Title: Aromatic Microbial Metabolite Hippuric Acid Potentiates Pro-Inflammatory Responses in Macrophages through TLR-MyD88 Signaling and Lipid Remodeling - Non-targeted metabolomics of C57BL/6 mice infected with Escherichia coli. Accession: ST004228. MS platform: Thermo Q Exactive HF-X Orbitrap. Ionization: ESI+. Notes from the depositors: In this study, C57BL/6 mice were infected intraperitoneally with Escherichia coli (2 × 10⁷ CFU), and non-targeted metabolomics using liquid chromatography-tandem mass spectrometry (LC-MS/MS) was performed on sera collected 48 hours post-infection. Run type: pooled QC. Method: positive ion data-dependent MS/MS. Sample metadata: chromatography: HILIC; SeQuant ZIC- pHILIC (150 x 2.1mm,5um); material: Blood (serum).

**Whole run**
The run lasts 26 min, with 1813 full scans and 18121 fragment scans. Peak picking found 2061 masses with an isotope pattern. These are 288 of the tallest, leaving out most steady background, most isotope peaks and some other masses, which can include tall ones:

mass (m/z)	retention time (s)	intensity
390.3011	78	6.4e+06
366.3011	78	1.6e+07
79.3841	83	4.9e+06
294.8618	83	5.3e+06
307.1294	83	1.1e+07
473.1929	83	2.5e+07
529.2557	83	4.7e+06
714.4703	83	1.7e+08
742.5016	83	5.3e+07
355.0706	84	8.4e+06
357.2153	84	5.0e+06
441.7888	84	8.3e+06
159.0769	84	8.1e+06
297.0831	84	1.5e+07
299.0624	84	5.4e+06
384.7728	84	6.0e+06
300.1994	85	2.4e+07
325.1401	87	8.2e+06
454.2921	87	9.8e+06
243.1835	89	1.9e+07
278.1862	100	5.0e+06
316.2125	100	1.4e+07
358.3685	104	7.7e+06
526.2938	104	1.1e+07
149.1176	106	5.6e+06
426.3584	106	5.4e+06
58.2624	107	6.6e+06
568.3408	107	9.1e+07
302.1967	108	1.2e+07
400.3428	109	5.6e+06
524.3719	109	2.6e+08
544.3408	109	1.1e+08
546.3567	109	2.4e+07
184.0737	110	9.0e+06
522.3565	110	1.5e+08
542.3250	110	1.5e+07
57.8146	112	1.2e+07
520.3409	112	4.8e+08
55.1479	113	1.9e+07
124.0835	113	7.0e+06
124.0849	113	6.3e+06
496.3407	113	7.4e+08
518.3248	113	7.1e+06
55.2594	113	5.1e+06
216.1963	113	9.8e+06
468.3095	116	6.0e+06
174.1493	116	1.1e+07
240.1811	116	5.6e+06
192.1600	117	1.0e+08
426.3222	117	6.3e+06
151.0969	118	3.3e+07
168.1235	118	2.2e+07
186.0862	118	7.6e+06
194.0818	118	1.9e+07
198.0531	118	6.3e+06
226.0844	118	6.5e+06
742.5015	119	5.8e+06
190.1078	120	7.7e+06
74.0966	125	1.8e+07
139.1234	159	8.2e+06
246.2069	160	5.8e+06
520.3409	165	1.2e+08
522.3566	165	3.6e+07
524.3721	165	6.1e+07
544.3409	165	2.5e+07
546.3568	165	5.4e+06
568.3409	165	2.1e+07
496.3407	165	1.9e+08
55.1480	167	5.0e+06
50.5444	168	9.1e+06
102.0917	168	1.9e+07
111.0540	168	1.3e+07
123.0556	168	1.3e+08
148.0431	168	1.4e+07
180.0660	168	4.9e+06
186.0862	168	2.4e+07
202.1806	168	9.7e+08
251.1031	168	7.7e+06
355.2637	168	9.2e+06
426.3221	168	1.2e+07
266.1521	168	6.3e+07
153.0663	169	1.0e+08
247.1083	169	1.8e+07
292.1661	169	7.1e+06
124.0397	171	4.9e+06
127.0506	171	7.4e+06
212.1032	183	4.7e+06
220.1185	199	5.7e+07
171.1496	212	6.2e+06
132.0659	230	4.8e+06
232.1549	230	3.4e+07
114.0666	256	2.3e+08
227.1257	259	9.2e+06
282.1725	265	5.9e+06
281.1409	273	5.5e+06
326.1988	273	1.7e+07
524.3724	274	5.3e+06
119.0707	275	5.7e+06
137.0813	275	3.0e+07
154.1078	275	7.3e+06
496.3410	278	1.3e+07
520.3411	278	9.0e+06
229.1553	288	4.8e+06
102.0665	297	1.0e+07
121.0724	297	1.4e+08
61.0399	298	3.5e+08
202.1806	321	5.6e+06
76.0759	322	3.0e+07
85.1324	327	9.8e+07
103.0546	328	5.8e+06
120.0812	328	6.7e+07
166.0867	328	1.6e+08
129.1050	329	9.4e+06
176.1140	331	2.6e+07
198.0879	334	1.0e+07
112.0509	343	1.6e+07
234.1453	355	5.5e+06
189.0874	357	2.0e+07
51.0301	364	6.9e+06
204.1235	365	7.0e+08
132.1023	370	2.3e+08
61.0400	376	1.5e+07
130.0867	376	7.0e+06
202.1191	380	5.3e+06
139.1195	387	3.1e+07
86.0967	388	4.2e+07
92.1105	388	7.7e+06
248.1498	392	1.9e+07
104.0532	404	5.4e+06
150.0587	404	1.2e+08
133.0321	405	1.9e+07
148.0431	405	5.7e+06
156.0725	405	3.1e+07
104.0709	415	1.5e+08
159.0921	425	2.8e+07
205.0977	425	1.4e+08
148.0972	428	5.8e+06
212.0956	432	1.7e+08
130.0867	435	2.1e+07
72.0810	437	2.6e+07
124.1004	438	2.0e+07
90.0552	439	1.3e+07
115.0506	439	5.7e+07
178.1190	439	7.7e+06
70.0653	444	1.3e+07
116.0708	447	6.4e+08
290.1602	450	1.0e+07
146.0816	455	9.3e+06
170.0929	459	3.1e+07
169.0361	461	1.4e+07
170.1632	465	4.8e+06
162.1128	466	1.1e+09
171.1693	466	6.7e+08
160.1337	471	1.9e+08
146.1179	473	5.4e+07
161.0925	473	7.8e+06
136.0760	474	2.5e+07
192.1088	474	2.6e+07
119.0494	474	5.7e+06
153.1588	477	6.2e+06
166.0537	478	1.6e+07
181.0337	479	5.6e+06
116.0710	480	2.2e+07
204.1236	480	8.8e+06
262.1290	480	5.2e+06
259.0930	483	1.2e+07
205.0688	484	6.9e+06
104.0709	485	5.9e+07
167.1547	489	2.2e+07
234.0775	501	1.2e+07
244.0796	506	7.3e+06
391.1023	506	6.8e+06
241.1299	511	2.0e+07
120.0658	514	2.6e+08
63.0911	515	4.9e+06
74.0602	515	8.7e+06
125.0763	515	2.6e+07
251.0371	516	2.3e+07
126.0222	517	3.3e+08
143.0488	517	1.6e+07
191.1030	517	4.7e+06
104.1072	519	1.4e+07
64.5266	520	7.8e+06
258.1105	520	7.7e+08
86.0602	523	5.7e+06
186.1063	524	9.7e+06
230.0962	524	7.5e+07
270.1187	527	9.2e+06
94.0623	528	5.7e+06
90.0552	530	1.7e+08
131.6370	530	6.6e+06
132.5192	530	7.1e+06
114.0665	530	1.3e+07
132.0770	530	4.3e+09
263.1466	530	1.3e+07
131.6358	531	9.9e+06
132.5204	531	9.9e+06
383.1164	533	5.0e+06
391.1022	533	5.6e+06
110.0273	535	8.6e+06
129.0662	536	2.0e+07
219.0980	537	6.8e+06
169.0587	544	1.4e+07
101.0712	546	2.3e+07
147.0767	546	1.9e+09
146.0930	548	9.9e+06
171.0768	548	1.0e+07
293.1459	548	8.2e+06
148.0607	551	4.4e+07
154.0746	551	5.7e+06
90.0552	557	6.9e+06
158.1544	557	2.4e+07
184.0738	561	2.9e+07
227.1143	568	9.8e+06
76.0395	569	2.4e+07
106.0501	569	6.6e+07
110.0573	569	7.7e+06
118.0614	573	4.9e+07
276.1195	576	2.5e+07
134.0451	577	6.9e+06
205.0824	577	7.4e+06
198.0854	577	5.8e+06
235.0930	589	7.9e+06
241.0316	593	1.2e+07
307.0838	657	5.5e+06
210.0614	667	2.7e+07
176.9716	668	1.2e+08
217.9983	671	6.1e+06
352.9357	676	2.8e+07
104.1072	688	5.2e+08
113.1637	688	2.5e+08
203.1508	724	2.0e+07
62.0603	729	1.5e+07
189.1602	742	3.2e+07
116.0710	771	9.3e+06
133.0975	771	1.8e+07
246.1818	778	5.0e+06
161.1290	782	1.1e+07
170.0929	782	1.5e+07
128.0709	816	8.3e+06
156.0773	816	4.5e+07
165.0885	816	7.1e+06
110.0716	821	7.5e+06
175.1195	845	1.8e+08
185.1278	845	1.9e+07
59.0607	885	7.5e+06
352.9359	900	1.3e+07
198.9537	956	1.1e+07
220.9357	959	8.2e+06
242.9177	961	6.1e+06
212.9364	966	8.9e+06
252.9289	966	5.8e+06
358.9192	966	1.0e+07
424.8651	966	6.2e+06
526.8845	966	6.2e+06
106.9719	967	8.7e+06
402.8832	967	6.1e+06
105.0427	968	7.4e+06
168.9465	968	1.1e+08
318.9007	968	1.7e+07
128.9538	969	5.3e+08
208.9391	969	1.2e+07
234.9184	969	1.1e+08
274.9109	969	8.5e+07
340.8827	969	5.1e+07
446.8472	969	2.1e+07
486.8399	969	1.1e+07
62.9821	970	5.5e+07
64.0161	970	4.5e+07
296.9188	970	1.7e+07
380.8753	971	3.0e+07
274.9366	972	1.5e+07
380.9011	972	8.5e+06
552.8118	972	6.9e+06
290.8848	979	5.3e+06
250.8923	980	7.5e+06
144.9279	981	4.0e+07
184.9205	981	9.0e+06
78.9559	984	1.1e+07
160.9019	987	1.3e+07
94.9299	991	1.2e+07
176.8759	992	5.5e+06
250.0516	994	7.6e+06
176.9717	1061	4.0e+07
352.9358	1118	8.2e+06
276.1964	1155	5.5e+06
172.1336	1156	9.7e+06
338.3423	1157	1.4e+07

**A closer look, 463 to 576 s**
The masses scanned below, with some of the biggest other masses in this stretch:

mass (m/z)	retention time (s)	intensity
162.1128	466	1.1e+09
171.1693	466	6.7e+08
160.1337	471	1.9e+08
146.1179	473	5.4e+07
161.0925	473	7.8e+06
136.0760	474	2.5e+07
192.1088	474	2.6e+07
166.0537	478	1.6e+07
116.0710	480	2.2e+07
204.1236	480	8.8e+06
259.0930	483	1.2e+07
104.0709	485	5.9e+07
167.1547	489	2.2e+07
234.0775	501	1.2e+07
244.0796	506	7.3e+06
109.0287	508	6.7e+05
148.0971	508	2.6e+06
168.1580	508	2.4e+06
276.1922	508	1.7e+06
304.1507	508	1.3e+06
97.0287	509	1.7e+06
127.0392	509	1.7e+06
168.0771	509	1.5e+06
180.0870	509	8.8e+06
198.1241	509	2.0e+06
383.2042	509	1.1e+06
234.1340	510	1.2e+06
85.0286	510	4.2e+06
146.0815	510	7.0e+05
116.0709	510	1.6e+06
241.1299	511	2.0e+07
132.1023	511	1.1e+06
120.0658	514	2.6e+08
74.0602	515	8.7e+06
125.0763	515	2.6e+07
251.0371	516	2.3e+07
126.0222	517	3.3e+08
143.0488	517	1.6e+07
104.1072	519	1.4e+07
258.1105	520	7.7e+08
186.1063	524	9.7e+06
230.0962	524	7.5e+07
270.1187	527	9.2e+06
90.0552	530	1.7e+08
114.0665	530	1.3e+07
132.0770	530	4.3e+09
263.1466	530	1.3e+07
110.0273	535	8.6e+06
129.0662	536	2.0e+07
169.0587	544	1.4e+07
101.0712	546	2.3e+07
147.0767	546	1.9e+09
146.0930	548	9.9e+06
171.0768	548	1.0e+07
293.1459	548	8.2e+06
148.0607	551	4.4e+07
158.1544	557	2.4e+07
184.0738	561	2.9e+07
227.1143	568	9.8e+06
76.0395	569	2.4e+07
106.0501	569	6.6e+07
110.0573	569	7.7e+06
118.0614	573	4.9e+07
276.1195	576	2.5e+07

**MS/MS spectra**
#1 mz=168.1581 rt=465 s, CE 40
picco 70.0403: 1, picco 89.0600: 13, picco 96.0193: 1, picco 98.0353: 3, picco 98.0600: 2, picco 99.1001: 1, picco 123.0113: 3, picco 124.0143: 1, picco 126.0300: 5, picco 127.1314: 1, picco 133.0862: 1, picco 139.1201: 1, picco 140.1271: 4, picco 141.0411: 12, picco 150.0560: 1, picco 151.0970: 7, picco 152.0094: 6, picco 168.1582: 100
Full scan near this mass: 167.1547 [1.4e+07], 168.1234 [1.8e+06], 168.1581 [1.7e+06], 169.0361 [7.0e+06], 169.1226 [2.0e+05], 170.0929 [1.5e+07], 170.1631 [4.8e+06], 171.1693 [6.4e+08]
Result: The ion is C10H19N2+. The selected precursor is its M+1 isotope peak. The spectrum may be mixed.

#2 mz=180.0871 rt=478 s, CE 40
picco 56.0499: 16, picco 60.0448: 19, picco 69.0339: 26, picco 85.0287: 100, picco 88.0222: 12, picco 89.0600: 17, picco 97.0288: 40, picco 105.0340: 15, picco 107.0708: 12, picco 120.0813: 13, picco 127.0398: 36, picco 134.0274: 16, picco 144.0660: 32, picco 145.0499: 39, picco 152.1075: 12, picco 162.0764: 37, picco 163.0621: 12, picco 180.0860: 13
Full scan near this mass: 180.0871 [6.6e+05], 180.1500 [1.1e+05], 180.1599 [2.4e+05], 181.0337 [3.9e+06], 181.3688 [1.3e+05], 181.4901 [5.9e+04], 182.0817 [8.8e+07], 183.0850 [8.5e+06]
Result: The ion is C6H14NO5+.
Annotated peaks:
180.0860: precursor
162.0764: C6H12NO4+ (loss of H2O)
145.0499: C6H9O4+ (loss of H2O + NH3)
144.0660: C6H10NO3+ (loss of 2 H2O)
127.0398: C6H7O3+ (loss of 2 H2O + NH3)
107.0708: C4H11O3+ (loss of C2H3NO2)
97.0288: C5H5O2+
89.0600: C4H9O2+ (loss of C2H5NO3)
85.0287: C4H5O2+
69.0339: C4H5O+
60.0448: C2H6NO+
56.0499: C3H6N+
Structure candidates for C6H13NO5 [M+H]+, most likely first:
Glucosamine, NC1C(O)OC(CO)C(O)C1O 18%
2-amino-6-(hydroxymethyl)oxane-3,4,5-triol, NC1OC(CO)C(O)C(O)C1O 12%
Kanosamine, NC(C(O)C=O)C(O)C(O)CO 10%
2-amino-3,4,5,6-tetrahydroxyhexanal, NC(C=O)C(O)C(O)C(O)CO 10%
6-(aminomethyl)oxane-2,3,4,5-tetrol, NCC1OC(O)C(O)C(O)C1O 6%
other 44%

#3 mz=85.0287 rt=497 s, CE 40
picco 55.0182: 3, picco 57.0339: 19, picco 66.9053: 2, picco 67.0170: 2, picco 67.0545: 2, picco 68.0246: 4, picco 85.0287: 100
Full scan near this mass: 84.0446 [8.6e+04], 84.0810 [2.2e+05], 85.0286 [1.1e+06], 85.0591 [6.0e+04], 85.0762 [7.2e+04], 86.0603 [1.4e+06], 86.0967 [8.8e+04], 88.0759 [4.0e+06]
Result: Ion C4H5O2+, likely [M+H]+ of C4H4O2; structure open. This scan alone may not settle the call.
Annotated peaks:
85.0287: precursor
57.0339: C3H5O+ (loss of CO)
55.0182: C3H3O+ (loss of CH2O)
Structure candidates for C4H4O2 [M+H]+, most likely first:
2(5H)-Furanone, O=C1C=CCO1 32%
2-oxabicyclo[1.1.1]pentan-4-one, O=C1C2CC1O2 15%
other 53%

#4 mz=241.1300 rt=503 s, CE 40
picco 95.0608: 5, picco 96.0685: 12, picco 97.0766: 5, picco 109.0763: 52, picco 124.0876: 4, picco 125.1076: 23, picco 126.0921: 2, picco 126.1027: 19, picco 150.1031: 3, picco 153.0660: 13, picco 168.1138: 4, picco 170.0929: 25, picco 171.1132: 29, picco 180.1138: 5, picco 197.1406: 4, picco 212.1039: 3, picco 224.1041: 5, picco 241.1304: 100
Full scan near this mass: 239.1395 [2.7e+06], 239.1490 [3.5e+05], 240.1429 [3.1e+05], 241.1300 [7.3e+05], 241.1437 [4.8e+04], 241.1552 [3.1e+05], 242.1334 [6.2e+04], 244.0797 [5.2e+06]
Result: Level 3: C10H16N4O3 | [M+H]+ | Anserine or isomer | Cn1cncc1CC(N=C(O)CCN)C(=O)O.
Annotated peaks:
241.1304: precursor
224.1041: C10H14N3O3+ (loss of NH3)
212.1039: C9H14N3O3+ (loss of CH3N)
197.1406: C9H17N4O+ (loss of CO2)
180.1138: C9H14N3O+ (loss of CH3NO2)
170.0929: C7H12N3O2+ (loss of C3H5NO)
168.1138: C8H14N3O+ (loss of C2H3NO2)
153.0660: C7H9N2O2+ (loss of C3H8N2O)
150.1031: C8H12N3+ (loss of C2H5NO3)
126.1027: C6H12N3+
124.0876: C6H10N3+
109.0763: C6H9N2+
97.0766: C5H9N2+
95.0608: C5H7N2+

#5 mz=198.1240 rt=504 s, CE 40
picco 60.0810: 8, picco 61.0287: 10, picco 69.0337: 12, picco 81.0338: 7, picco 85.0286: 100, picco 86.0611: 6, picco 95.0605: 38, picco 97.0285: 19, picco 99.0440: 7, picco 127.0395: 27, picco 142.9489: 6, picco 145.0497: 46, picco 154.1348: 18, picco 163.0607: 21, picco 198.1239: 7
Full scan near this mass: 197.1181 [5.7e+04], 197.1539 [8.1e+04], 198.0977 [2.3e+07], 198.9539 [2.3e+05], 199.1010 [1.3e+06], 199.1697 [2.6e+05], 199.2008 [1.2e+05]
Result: By mass alone: 127.0395 C6H7O3+, 99.0440 C5H7O2+, 97.0285 C5H5O2+, 95.0605 C5H7N2+, 85.0286 C4H5O2+, 81.0338 C5H5O+, 69.0337 C4H5O+, 61.0287 C2H5O2+, 60.0810 C3H10N+. Often a marker: 85.0286 (the acylcarnitine marker); isomers are possible. The spectrum may be mixed.

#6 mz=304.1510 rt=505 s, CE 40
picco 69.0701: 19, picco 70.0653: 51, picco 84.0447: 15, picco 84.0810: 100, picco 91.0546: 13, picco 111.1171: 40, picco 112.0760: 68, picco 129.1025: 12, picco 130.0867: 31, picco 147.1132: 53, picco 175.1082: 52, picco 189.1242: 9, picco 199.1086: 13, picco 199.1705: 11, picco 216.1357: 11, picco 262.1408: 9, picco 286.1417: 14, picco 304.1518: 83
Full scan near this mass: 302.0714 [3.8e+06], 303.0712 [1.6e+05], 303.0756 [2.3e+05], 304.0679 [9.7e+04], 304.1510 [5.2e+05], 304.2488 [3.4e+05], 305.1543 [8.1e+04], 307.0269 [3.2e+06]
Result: Ion C12H22N3O6+, likely [M+H]+ of C12H21N3O6; structure open. Likely class: Carboxylic acids and derivatives.
Annotated peaks:
304.1518: precursor
262.1408: C10H20N3O5+ (loss of C2H2O)
216.1357: C9H18N3O3+ (loss of C3H4O3)
199.1086: C9H15N2O3+
189.1242: C8H17N2O3+
175.1082: C7H15N2O3+
147.1132: C6H15N2O2+
130.0867: C6H12NO2+
129.1025: C6H13N2O+
112.0760: C6H10NO+
111.1171: C8H15+
91.0546: C7H7+
84.0810: C5H10N+
84.0447: C4H6NO+
70.0653: C4H8N+
69.0701: C5H9+

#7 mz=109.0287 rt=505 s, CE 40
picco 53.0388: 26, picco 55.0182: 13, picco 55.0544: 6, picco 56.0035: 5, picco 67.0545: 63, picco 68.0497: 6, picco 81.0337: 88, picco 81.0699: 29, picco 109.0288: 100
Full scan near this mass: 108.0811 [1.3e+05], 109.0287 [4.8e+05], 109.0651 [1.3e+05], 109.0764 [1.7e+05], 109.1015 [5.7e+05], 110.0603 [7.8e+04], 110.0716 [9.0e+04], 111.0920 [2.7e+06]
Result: The ion is C6H5O2+.
Annotated peaks:
109.0288: precursor
81.0337: C5H5O+ (loss of CO)
55.0182: C3H3O+ (loss of C3H2O)
53.0388: C4H5+ (loss of C2O2)
Structure candidates, most likely first:
5-Hydroxymethyl-2-furancarboxaldehyde, O=Cc1ccc(CO)o1 as [M+H-H2O]+ 28%
1,4-benzoquinone, O=C1C=CC(=O)C=C1 as [M+H]+ 4%
other 68%

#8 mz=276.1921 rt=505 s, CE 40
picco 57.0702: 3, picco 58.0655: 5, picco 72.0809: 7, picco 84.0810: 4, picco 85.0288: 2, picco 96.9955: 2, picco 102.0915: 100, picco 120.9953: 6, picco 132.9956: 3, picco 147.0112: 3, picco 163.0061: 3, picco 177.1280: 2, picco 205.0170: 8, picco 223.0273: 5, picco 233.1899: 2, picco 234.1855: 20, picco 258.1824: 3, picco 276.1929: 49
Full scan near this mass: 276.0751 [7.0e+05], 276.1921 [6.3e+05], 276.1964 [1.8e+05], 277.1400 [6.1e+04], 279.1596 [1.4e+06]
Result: Tentative composition C12H26N3O4+. The spectrum may be mixed.
Annotated peaks:
276.1929: precursor
102.0915: C5H12NO+
84.0810: C5H10N+
72.0809: C4H10N+
58.0655: C3H8N+

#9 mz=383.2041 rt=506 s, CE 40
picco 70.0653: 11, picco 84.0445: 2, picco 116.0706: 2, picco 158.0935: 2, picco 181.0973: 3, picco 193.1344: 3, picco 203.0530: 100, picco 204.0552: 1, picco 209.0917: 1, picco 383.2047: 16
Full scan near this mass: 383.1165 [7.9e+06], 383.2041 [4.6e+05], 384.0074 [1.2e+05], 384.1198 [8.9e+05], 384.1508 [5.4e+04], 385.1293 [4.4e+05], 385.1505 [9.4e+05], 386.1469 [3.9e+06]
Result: By mass alone: 70.0653 C4H8N+. The spectrum may be mixed.

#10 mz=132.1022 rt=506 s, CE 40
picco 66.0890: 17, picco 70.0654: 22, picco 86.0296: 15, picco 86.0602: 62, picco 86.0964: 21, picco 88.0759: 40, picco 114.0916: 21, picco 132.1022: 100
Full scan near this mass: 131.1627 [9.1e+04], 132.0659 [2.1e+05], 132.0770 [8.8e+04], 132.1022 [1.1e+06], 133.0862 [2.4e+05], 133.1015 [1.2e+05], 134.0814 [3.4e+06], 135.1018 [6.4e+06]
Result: The ion is C6H14NO2+.
Annotated peaks:
132.1022: precursor
114.0916: C6H12NO+ (loss of H2O)
88.0759: C4H10NO+ (loss of C2H4O)
86.0964: C5H12N+ (loss of CH2O2)
86.0602: C4H8NO+ (loss of C2H6O)
70.0654: C4H8N+ (loss of C2H6O2)
Structure candidates for C6H13NO2 [M+H]+, most likely first:
3-(ethylamino)-4-hydroxybutan-2-one, CCNC(CO)C(C)=O 27%
4-(2-Hydroxyethyl)morpholine, OCCN1CCOCC1 18%
3-(dimethylamino)-4-hydroxybutan-2-one, CC(=O)C(CO)N(C)C 5%
other 50%

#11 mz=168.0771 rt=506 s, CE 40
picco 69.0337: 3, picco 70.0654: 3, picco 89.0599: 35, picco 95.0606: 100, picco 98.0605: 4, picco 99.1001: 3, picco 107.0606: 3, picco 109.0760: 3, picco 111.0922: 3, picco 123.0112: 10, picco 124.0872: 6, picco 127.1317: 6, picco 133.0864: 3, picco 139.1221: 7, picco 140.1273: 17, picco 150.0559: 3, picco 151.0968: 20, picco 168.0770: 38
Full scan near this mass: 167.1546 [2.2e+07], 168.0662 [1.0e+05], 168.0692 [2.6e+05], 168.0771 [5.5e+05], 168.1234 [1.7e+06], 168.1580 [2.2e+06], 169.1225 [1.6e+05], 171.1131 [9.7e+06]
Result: Likely Spinacine, O=C(O)C1Cc2[nH]cnc2CN1 (C7H9N3O2, [M+H]+). The spectrum may be mixed.
Annotated peaks:
168.0770: precursor
124.0872: C6H10N3+ (loss of CO2)
98.0605: C5H8NO+ (loss of C2H2N2O)
95.0606: C5H7N2+ (loss of C2H3NO2)
Structure candidates for C7H9N3O2 [M+H]+, most likely first:
Spinacine, O=C(O)C1Cc2[nH]cnc2CN1 83%
other 17%

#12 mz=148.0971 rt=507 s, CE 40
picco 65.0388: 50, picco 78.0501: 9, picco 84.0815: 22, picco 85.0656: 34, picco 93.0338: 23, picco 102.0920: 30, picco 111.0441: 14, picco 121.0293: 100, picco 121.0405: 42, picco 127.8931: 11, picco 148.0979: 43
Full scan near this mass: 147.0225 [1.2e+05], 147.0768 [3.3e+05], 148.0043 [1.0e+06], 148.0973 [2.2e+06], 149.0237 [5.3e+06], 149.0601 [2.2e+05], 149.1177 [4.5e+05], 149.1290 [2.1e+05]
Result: The ion is C6H14NO3+. Some main peaks are unassigned, so the spectrum may be mixed.

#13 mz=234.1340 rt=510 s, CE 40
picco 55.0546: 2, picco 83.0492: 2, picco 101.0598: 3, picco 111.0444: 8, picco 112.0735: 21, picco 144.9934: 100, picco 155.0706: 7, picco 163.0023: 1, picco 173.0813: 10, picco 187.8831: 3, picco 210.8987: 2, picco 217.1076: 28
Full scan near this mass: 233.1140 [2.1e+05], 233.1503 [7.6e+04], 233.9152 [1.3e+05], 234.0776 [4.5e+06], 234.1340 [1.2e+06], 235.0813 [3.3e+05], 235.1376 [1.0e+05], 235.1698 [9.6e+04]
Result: The ion is C10H20NO5+. The spectrum may be mixed.

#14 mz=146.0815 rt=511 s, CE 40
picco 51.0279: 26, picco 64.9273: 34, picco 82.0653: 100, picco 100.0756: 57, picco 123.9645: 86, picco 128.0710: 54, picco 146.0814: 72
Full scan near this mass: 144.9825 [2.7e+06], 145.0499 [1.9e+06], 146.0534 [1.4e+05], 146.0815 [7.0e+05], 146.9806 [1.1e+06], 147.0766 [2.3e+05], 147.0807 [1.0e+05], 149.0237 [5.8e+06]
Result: The ion is C6H12NO3+.
Annotated peaks:
146.0814: precursor
128.0710: C6H10NO2+ (loss of H2O)
100.0756: C5H10NO+ (loss of CH2O2)
82.0653: C5H8N+ (loss of CH2O2 + H2O)
Structure candidates for C6H11NO3 [M+H]+, most likely first:
O=C(O)C1CCC(O)CN1 14%
O=C(O)C1CC(O)CCN1 8%
1-amino-3-hydroxycyclopentane-1-carboxylic acid, NC1(C(=O)O)CCC(O)C1 8%
1-amino-3-hydroxy-2-methylcyclobutane-1-carboxylic acid, CC1C(O)CC1(N)C(=O)O 6%
other 64%

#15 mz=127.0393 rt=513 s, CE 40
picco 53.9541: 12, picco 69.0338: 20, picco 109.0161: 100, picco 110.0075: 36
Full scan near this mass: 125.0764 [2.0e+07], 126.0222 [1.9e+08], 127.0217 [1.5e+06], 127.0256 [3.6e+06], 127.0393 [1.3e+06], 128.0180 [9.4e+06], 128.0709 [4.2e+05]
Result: Tentative composition C6H7O3+. This scan alone may not settle the call. The spectrum may be mixed.

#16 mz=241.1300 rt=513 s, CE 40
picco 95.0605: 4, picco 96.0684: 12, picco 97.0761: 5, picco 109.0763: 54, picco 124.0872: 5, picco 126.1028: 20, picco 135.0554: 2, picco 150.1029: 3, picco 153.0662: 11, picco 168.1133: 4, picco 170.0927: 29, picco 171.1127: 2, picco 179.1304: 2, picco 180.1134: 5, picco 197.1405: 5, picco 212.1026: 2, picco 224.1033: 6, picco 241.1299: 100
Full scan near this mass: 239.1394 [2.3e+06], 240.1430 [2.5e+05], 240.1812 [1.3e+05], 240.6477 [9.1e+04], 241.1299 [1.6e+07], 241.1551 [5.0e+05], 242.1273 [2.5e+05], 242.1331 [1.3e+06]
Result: Level 2: Anserine | C10H16N4O3 | [M+H]+ | Cn1cncc1CC(N=C(O)CCN)C(=O)O.
Annotated peaks:
241.1299: precursor
224.1033: C10H14N3O3+ (loss of NH3)
212.1026: C9H14N3O3+ (loss of CH3N)
197.1405: C9H17N4O+ (loss of CO2)
180.1134: C9H14N3O+ (loss of CH3NO2)
179.1304: C9H15N4+ (loss of CH2O3)
170.0927: C7H12N3O2+ (loss of C3H5NO)
168.1133: C8H14N3O+ (loss of C2H3NO2)
153.0662: C7H9N2O2+ from *C(Cc1cncn1C)C(=O)O
150.1029: C8H12N3+ (loss of C2H5NO3)
135.0554: C7H7N2O+
126.1028: C6H12N3+
124.0872: C6H10N3+
109.0763: C6H9N2+
97.0761: C5H9N2+ from *Cc1cncn1C
95.0605: C5H7N2+ from *Cc1cncn1C

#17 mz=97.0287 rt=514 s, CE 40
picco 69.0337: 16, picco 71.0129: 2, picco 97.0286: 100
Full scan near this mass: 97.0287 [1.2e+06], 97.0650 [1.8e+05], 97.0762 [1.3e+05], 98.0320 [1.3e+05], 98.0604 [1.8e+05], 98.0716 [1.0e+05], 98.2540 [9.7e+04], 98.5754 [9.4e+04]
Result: The ion is C5H5O2+. Possibly formed in the source.
Annotated peaks:
97.0286: precursor
71.0129: C3H3O2+ (loss of C2H2)
69.0337: C4H5O+ (loss of CO)

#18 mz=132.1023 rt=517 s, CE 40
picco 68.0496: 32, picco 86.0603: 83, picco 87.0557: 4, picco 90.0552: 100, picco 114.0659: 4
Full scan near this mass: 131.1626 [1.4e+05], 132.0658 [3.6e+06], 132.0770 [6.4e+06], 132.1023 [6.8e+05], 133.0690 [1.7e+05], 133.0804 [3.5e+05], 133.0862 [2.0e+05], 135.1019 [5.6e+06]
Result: Ion C6H14NO2+, likely [M+H]+ of C6H13NO2; structure open. Likely class: Carboxylic acids and derivatives.
Annotated peaks:
90.0552: C3H8NO2+ (loss of C3H6)
86.0603: C4H8NO+ (loss of C2H6O)
68.0496: C4H6N+

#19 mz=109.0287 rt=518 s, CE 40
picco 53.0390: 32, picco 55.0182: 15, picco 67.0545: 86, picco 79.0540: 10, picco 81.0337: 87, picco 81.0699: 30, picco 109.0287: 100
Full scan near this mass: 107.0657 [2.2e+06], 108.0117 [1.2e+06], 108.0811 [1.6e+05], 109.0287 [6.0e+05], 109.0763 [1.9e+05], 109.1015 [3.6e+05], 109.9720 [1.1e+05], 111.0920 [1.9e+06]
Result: The ion is C6H5O2+.
Annotated peaks:
109.0287: precursor
81.0337: C5H5O+ (loss of CO)
55.0182: C3H3O+ (loss of C3H2O)
53.0390: C4H5+ (loss of C2O2)
Structure candidates, most likely first:
5-Hydroxymethyl-2-furancarboxaldehyde, O=Cc1ccc(CO)o1 as [M+H-H2O]+ 28%
1,4-benzoquinone, O=C1C=CC(=O)C=C1 as [M+H]+ 4%
other 68%

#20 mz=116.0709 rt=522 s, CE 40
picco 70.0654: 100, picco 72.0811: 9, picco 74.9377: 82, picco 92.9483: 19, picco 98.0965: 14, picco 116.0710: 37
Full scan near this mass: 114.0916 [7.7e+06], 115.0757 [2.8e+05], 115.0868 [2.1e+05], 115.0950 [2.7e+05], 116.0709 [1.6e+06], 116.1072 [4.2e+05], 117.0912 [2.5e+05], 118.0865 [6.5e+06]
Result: Ion C5H10NO2+, likely [M+H]+ of C5H9NO2; structure open.

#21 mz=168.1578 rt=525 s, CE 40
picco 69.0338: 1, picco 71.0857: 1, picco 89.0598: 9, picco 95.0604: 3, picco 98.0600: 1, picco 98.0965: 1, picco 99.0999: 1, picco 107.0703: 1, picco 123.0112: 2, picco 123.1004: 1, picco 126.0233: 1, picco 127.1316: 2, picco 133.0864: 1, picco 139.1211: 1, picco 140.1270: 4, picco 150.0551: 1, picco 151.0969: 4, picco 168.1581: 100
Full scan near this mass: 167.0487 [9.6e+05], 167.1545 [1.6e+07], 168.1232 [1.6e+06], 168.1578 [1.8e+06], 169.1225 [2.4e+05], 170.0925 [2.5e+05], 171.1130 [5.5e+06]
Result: Tentative composition C10H19N2+. The selected precursor is its M+1 isotope peak.

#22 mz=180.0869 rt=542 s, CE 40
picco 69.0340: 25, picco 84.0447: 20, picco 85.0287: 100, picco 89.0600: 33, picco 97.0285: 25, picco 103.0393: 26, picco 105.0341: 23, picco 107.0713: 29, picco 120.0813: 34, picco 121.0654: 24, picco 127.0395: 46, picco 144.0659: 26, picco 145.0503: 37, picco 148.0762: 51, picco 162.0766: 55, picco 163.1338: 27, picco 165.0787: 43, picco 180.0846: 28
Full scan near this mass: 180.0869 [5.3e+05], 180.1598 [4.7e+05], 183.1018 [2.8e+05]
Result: The ion is C6H14NO5+.
Annotated peaks:
162.0766: C6H12NO4+ (loss of H2O)
145.0503: C6H9O4+ (loss of H2O + NH3)
144.0659: C6H10NO3+ (loss of 2 H2O)
127.0395: C6H7O3+ (loss of 2 H2O + NH3)
107.0713: C4H11O3+ (loss of C2H3NO2)
103.0393: C4H7O3+ (loss of C2H7NO2)
97.0285: C5H5O2+
89.0600: C4H9O2+ (loss of C2H5NO3)
85.0287: C4H5O2+
84.0447: C4H6NO+
69.0340: C4H5O+
Structure candidates for C6H13NO5 [M+H]+, most likely first:
Glucosamine, NC1C(O)OC(CO)C(O)C1O 19%
Kanosamine, NC(C(O)C=O)C(O)C(O)CO 13%
2-amino-3,4,5,6-tetrahydroxyhexanal, NC(C=O)C(O)C(O)C(O)CO 9%
other 59%

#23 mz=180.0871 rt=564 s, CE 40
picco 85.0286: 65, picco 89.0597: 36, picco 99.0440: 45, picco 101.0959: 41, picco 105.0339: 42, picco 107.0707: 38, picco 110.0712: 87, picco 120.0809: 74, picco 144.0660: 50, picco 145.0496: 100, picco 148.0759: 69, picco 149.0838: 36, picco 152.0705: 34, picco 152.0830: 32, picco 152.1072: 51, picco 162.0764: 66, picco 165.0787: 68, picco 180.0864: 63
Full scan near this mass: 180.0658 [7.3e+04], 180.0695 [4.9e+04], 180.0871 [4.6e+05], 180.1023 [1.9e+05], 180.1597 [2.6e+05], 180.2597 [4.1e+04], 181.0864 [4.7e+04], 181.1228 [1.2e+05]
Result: Tentative composition C6H14NO5+. The spectrum may be mixed.

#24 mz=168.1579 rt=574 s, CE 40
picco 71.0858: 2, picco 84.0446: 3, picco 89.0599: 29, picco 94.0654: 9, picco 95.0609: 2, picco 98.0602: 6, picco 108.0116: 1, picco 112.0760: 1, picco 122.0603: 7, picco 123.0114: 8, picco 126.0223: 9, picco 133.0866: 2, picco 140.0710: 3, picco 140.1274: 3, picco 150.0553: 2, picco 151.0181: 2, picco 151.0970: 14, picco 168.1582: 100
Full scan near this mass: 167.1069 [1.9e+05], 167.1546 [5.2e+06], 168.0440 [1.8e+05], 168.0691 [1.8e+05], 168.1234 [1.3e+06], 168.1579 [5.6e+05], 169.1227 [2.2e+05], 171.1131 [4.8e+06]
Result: Tentative composition C10H19N2+. The selected precursor is its M+1 isotope peak. The spectrum may be mixed.

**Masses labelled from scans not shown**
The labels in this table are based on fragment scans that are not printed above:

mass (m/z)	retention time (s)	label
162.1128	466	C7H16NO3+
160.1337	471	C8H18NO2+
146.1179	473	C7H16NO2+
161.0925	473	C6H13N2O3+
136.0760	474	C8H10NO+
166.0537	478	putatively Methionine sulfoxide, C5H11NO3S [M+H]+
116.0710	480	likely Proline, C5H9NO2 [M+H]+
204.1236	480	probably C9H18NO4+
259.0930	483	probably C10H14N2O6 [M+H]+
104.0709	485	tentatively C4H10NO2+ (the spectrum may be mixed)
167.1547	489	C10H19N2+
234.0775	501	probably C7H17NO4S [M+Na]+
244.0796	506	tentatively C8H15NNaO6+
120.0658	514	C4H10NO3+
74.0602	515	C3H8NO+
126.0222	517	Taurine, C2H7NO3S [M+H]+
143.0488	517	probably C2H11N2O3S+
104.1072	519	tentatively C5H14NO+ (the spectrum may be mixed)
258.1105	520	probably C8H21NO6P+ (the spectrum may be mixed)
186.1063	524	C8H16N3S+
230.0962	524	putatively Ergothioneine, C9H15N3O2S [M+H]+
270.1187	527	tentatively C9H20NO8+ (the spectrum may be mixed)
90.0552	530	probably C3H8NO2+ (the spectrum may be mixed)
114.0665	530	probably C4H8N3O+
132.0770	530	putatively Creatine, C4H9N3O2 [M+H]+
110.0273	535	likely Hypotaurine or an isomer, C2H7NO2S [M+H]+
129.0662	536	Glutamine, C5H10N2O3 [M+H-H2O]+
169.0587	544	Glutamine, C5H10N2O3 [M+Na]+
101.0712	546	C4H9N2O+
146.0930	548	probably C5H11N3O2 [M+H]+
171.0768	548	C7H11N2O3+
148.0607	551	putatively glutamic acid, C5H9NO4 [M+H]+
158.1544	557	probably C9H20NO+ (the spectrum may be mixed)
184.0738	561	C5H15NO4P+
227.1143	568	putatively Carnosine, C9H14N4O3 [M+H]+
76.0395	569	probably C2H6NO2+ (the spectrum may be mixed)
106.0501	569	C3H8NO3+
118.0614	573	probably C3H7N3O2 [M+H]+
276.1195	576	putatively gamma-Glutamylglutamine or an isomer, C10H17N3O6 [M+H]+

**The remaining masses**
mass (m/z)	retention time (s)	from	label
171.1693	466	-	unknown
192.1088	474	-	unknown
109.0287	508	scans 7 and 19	C6H5O2+
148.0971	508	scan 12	probably C6H14NO3+ (the spectrum may be mixed)
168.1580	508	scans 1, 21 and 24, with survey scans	probably an isotope peak of 167.1547
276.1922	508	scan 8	tentatively C12H26N3O4+ (the spectrum may be mixed)
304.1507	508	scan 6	probably C12H21N3O6 [M+H]+
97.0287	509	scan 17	C5H5O2+
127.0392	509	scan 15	tentatively C6H7O3+ (the spectrum may be mixed)
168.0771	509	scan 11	likely Spinacine, C7H9N3O2 [M+H]+ (the spectrum may be mixed)
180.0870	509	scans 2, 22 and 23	C6H14NO5+
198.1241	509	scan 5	unknown
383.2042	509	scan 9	unknown
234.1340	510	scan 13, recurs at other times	probably C10H20NO5+ (the spectrum may be mixed) (perhaps background, or a peak's tail)
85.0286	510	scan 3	probably C4H4O2 [M+H]+
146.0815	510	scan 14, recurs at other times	C6H12NO3+ (perhaps background, or a peak's tail)
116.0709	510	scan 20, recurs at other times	probably C5H9NO2 [M+H]+ (perhaps background, or a peak's tail)
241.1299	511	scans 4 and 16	putatively Anserine, C10H16N4O3 [M+H]+
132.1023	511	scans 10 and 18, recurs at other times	probably C6H13NO2 [M+H]+ (perhaps background, or a peak's tail)
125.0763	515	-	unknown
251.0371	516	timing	probably [2M+H]+ of the molecule that gives 126.0222 (Taurine)
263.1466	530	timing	probably [2M+H]+ of the molecule that gives 132.0770 (putatively Creatine)
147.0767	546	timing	probably [M+H]+ of the molecule that gives 169.0587 (Glutamine)
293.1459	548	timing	probably [2M+H]+ of the molecule that gives 169.0587 (Glutamine)
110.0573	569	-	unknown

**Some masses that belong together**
- At 517 s, 2 masses probably come from one molecule, Taurine (C2H7NO3S): 126.0222 [M+H]+ and 251.0371 [2M+H]+.
- At 530 s, 2 masses probably come from one molecule, putatively Creatine (C4H9N3O2): 132.0770 [M+H]+ and 263.1466 [2M+H]+.
- At 544 s, 3 masses probably come from one molecule, Glutamine (C5H10N2O3): 169.0587 [M+Na]+, 147.0767 [M+H]+ and 293.1459 [2M+H]+.